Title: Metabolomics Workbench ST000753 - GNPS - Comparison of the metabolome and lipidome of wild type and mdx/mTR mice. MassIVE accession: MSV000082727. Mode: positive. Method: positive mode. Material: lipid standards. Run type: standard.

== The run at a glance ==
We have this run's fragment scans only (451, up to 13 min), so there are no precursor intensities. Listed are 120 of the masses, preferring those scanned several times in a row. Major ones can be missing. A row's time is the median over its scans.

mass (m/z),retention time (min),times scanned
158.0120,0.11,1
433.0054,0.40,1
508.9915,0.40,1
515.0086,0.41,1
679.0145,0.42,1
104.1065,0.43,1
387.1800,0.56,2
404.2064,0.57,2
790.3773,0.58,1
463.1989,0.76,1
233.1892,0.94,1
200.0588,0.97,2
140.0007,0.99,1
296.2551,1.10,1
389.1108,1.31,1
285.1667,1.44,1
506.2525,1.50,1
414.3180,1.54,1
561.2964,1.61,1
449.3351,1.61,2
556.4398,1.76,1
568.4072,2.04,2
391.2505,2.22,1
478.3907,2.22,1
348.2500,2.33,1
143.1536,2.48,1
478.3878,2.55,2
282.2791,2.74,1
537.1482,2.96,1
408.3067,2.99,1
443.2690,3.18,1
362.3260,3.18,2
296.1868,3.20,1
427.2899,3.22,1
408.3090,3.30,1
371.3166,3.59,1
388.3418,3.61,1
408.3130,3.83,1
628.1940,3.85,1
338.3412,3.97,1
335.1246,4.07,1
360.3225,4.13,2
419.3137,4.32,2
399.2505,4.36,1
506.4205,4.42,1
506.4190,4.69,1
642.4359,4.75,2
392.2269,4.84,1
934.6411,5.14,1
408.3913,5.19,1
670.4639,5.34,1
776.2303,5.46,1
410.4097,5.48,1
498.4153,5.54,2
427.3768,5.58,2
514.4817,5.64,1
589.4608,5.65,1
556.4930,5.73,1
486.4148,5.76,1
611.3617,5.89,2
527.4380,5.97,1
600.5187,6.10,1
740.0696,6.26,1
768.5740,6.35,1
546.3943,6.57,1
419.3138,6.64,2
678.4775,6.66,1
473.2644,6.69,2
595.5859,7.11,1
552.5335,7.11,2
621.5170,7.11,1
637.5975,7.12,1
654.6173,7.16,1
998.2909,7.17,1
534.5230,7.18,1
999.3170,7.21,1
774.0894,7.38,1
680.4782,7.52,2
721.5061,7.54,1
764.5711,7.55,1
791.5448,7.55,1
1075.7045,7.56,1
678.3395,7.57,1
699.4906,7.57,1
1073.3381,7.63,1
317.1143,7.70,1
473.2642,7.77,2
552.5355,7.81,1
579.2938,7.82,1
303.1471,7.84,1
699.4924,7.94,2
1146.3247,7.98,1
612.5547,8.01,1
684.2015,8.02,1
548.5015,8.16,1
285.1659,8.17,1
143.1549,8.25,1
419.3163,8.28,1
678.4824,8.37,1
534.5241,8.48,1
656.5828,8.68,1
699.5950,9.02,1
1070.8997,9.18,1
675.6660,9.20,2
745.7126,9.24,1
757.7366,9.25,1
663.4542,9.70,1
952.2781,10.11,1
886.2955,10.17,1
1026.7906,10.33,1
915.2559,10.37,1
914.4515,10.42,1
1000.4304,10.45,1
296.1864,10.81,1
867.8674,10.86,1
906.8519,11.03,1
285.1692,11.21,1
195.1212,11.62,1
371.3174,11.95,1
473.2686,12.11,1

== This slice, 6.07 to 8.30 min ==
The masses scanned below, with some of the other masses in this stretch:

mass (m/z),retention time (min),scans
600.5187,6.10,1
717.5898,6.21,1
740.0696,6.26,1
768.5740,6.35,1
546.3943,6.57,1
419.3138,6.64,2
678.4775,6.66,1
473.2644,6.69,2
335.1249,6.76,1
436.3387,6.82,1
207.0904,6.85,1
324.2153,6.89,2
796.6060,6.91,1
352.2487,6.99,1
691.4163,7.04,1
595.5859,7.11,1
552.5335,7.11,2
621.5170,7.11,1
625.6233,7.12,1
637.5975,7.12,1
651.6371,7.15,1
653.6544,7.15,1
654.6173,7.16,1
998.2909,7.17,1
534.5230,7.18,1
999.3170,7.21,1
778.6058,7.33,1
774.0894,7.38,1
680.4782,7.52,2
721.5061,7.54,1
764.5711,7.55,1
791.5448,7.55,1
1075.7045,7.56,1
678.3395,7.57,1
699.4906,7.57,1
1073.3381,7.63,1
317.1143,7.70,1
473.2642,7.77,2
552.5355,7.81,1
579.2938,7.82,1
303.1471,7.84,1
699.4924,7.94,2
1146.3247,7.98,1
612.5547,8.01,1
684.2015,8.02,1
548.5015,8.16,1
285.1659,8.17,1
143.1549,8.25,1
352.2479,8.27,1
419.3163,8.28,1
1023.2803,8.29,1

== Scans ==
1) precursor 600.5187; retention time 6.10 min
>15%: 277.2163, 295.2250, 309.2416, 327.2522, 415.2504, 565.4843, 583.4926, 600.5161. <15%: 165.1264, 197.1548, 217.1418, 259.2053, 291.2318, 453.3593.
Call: Ion C35H70NO6+, likely [M+NH4]+ of C35H66O6; structure open. Confidence 0.74.
Fragment ions:
- 600.5161 = precursor
- 583.4926 = C35H67O6+ (loss of NH3)
- 565.4843 = C35H65O5+ (loss of H2O + NH3)
- 327.2522 = C19H35O4+
- 309.2416 = C19H33O3+
- 295.2250 = C18H31O3+
- 291.2318 = C19H31O2+
- 277.2163 = C18H29O2+
- 217.1418 = C11H21O4+

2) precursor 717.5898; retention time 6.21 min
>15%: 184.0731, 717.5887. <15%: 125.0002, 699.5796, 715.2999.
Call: Level 3: SM 35:1;O2 | C40H81N2O6P | [M+H]+.
Fragment ions:
- 717.5887 = precursor
- 699.5796 = C40H80N2O5P+ (loss of H2O)
- 184.0731 = C5H15NO4P+
- 125.0002 = C2H6O4P+

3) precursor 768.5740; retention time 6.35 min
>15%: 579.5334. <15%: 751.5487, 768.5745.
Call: Ion C40H83NO10P+, likely [M+NH4]+ of C40H79O10P; structure open. Confidence 0.98. Likely class: Glycerophospholipids.
Fragment ions:
- 768.5745 = precursor
- 751.5487 = C40H80O10P+ (loss of NH3)
- 579.5334 = C37H71O4+

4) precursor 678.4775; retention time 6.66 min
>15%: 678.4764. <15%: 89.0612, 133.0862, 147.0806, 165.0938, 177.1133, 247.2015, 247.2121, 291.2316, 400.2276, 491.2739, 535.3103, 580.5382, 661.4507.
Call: Ion C35H68NO11+, likely [M+NH4]+ of C35H64O11; structure open. Confidence 0.97.
Fragment ions:
- 678.4764 = precursor
- 661.4507 = C35H65O11+ (loss of NH3)
- 535.3103 = C26H47O11+
- 291.2316 = C19H31O2+
- 177.1133 = C8H17O4+
- 147.0806 = C10H11O+
- 133.0862 = C6H13O3+
Ranked candidates for C35H64O11 [M+NH4]+:
- CCCCCCCCCc1ccc(OCCOCCOCCOCCOCCOCCOCCOCCOCCOCCO)cc1: 0.30
- CCCCCCCCCc1ccccc1OCCOCCOCCOCCOCCOCCOCCOCCOCCOCCO: 0.07
- CCC(C)CCC(CC)c1ccc(OCCOCCOCCOCCOCCOCCOCCOCCOCCOCCO)cc1: 0.07
- CC(C)CCCCCCc1ccc(OCCOCCOCCOCCOCCOCCOCCOCCOCCOCCO)cc1: 0.06
- CCCCCCC(C)(C)c1ccc(OCCOCCOCCOCCOCCOCCOCCOCCOCCOCCO)cc1: 0.06
- none of these: 0.44

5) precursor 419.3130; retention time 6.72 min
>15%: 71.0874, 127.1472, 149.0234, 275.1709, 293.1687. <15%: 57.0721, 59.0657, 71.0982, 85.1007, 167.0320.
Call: Fragments with one fitting formula: 127.1472 C9H19+, 85.1007 C6H13+.

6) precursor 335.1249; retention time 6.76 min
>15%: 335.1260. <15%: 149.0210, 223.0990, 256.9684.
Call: Ion formula C19H20NaO4+; adduct and structure open. This ion alone may not settle the call.

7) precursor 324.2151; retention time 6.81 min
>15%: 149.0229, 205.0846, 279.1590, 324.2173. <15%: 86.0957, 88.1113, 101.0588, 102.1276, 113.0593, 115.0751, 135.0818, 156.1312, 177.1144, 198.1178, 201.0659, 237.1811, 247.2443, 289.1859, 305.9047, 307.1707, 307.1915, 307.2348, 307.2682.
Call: Fragments with one fitting formula: 88.1113 C5H14N+, 86.0957 C5H12N+. Candidate ion formulas, none certain: C18H30NO4+, score 0.50.

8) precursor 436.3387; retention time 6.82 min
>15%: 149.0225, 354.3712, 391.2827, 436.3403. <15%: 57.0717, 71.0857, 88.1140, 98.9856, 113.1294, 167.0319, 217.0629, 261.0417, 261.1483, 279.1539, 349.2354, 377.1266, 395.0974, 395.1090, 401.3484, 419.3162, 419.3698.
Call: Ion C26H46NO4+, likely [M+NH4]+ of C26H42O4; structure open. Confidence 0.84. Likely class: Benzene and substituted derivatives.
Fragment ions:
- 436.3403 = precursor
- 419.3162 = C26H43O4+ (loss of NH3)
- 391.2827 = C24H39O4+ (loss of C2H7N)
- 349.2354 = C21H33O4+ (loss of C5H13N)
- 149.0225 = C8H5O3+
- 71.0857 = C5H11+

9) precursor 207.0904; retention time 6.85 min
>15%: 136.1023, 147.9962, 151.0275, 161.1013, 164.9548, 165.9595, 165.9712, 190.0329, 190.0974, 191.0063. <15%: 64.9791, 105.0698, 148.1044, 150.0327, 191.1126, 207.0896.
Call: Mass differences fit C4H8 to 151.0275. Fragments with one fitting formula: 105.0698 C8H9+.

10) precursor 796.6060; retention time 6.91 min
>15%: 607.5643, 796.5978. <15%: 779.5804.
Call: Ion C42H87NO10P+, likely [M+NH4]+ of C42H83O10P; structure open. Confidence 0.84. Likely class: Glycerophospholipids.
Fragment ions:
- 796.5978 = precursor
- 779.5804 = C42H84O10P+ (loss of NH3)
- 607.5643 = C39H75O4+

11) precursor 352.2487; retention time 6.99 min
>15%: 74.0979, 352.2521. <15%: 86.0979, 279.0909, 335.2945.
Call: Ion formula C20H34NO4+; adduct and structure open. A better scan would help confirm this.

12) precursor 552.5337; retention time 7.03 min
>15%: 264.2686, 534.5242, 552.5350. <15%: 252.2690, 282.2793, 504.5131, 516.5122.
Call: The fragments point to ceramide: Cer 18:1;O2/17:0, C35H69NO3, [M+H]+.
Fragment ions:
- 552.5350 = precursor
- 534.5242 = C35H68NO2+ (loss of H2O)
- 516.5122 = C35H66NO+ (loss of 2 H2O)
- 282.2793 = C18H36NO+
- 264.2686 = C18H34N+
- 252.2690 = C17H34N+

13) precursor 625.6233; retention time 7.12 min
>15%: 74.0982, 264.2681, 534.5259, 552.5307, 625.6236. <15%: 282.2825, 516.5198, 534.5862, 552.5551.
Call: Candidate ion formulas, none certain: C39H81N2O3+, score 0.12.

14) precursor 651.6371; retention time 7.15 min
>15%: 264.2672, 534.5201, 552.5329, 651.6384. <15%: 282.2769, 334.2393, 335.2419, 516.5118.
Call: [M+NH4]+ of Cer 41:2;O2, C41H79NO3. Confidence 0.91.
Fragment ions:
- 651.6384 = precursor
- 552.5329 = C35H70NO3+ (loss of C6H13N)
- 534.5201 = C35H68NO2+
- 282.2769 = C18H36NO+
- 264.2672 = C18H34N+

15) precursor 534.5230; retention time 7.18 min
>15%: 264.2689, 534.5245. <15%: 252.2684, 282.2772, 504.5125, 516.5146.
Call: Appears at about the same time as scan 12, and together they fit one molecule, C35H69NO3, as [M+H]+ there and [M+H-H2O]+ here. So this ion is probably C35H68NO2+.
Fragment ions:
- 534.5245 = precursor
- 516.5146 = C35H66NO+ (loss of H2O)
- 504.5125 = C34H66NO+ (loss of CH2O)
- 282.2772 = C18H36NO+
- 264.2689 = C18H34N+
- 252.2684 = C17H34N+

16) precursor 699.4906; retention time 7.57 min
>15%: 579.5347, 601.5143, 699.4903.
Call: Ion C37H73NaO8P+, likely [M+Na]+ of C37H73O8P; structure open. Confidence 0.99. Likely class: Glycerophospholipids.
Fragment ions:
- 699.4903 = precursor
- 601.5143 = C37H70NaO4+ (loss of H3PO4)
- 579.5347 = C35H72NaO4+

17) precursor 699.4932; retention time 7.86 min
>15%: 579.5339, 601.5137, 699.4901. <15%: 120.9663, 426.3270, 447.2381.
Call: Ion C37H73NaO8P+, likely [M+Na]+ of C37H73O8P; structure open. Confidence 0.99. Likely class: Glycerophospholipids.
Fragment ions:
- 699.4901 = precursor
- 601.5137 = C37H70NaO4+ (loss of H3PO4)
- 579.5339 = C35H72NaO4+

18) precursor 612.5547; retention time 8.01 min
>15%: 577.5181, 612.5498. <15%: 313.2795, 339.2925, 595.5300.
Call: Ion C37H74NO5+, likely [M+NH4]+ of C37H70O5; structure open. Confidence 0.96. Likely class: Glycerolipids.
Fragment ions:
- 612.5498 = precursor
- 595.5300 = C37H71O5+ (loss of NH3)
- 577.5181 = C37H69O4+ (loss of H2O + NH3)

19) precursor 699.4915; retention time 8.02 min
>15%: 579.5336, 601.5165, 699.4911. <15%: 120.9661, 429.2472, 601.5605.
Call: Ion C37H73NaO8P+, likely [M+Na]+ of C37H73O8P; structure open. Confidence 0.99. Likely class: Glycerophospholipids.
Fragment ions:
- 699.4911 = precursor
- 601.5165 = C37H70NaO4+ (loss of H3PO4)
- 579.5336 = C35H72NaO4+

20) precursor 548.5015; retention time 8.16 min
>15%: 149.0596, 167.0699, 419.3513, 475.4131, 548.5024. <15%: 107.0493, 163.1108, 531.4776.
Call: Ion formula C35H66NO3+; adduct and structure open. Confidence 1.00. Likely class: Fatty Acyls.
Fragment ions:
- 548.5024 = precursor
- 531.4776 = C35H63O3+ (loss of NH3)
- 475.4131 = C31H55O3+ (loss of C4H11N)
- 419.3513 = C27H47O3+
- 167.0699 = C9H11O3+
- 149.0596 = C9H9O2+
- 107.0493 = C7H7O+

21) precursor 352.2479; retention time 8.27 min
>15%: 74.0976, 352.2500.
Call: Ion formula C20H34NO4+; adduct and structure open. Confidence 0.95.
Fragment ions:
- 352.2500 = precursor
- 74.0976 = C4H12N+

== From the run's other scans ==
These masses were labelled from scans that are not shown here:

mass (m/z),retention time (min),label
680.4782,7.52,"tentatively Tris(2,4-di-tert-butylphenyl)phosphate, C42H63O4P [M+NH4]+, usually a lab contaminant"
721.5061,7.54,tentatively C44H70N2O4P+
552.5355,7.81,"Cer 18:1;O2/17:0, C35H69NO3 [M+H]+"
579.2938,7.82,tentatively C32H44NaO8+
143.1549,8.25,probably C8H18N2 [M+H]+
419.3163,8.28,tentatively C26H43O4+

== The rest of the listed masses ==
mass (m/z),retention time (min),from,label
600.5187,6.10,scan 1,probably C35H66O6 [M+NH4]+
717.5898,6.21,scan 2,"SM 35:1;O2, C40H81N2O6P [M+H]+"
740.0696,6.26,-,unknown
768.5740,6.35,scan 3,probably C40H79O10P [M+NH4]+
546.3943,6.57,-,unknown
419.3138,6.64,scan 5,unknown
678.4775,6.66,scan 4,probably C35H64O11 [M+NH4]+
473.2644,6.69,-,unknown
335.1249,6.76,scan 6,probably C19H20NaO4+
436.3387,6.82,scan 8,probably C26H42O4 [M+NH4]+
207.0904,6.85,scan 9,unknown
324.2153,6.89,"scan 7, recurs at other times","unknown (perhaps background, or a peak's tail)"
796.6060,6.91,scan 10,probably C42H83O10P [M+NH4]+
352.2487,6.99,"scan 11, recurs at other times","probably C20H34NO4+ (perhaps background, or a peak's tail)"
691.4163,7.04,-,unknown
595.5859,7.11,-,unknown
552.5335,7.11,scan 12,"Cer 18:1;O2/17:0, C35H69NO3 [M+H]+"
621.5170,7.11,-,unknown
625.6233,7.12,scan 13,unknown
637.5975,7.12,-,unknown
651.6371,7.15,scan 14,"Cer 41:2;O2, C41H79NO3 [M+NH4]+"
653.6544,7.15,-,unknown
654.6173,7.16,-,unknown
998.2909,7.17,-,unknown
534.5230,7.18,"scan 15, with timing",probably [M+H-H2O]+ of the molecule that gives 552.5335 (Cer 18:1;O2/17:0)
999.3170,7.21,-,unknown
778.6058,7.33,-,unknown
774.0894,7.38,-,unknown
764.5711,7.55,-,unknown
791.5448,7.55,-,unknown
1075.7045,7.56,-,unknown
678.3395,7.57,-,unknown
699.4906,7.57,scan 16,probably C37H73O8P [M+Na]+
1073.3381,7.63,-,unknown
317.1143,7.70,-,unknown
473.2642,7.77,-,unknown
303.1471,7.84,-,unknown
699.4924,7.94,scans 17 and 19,probably C37H73O8P [M+Na]+
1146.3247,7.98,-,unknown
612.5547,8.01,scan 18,probably C37H70O5 [M+NH4]+
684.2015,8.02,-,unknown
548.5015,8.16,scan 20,C35H66NO3+
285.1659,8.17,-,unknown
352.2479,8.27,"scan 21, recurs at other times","C20H34NO4+ (perhaps background, or a peak's tail)"
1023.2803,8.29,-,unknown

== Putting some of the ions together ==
- At 7.11 min, 2 masses probably come from one molecule, Cer 18:1;O2/17:0 (C35H69NO3): 552.5335 [M+H]+ and 534.5230 [M+H-H2O]+.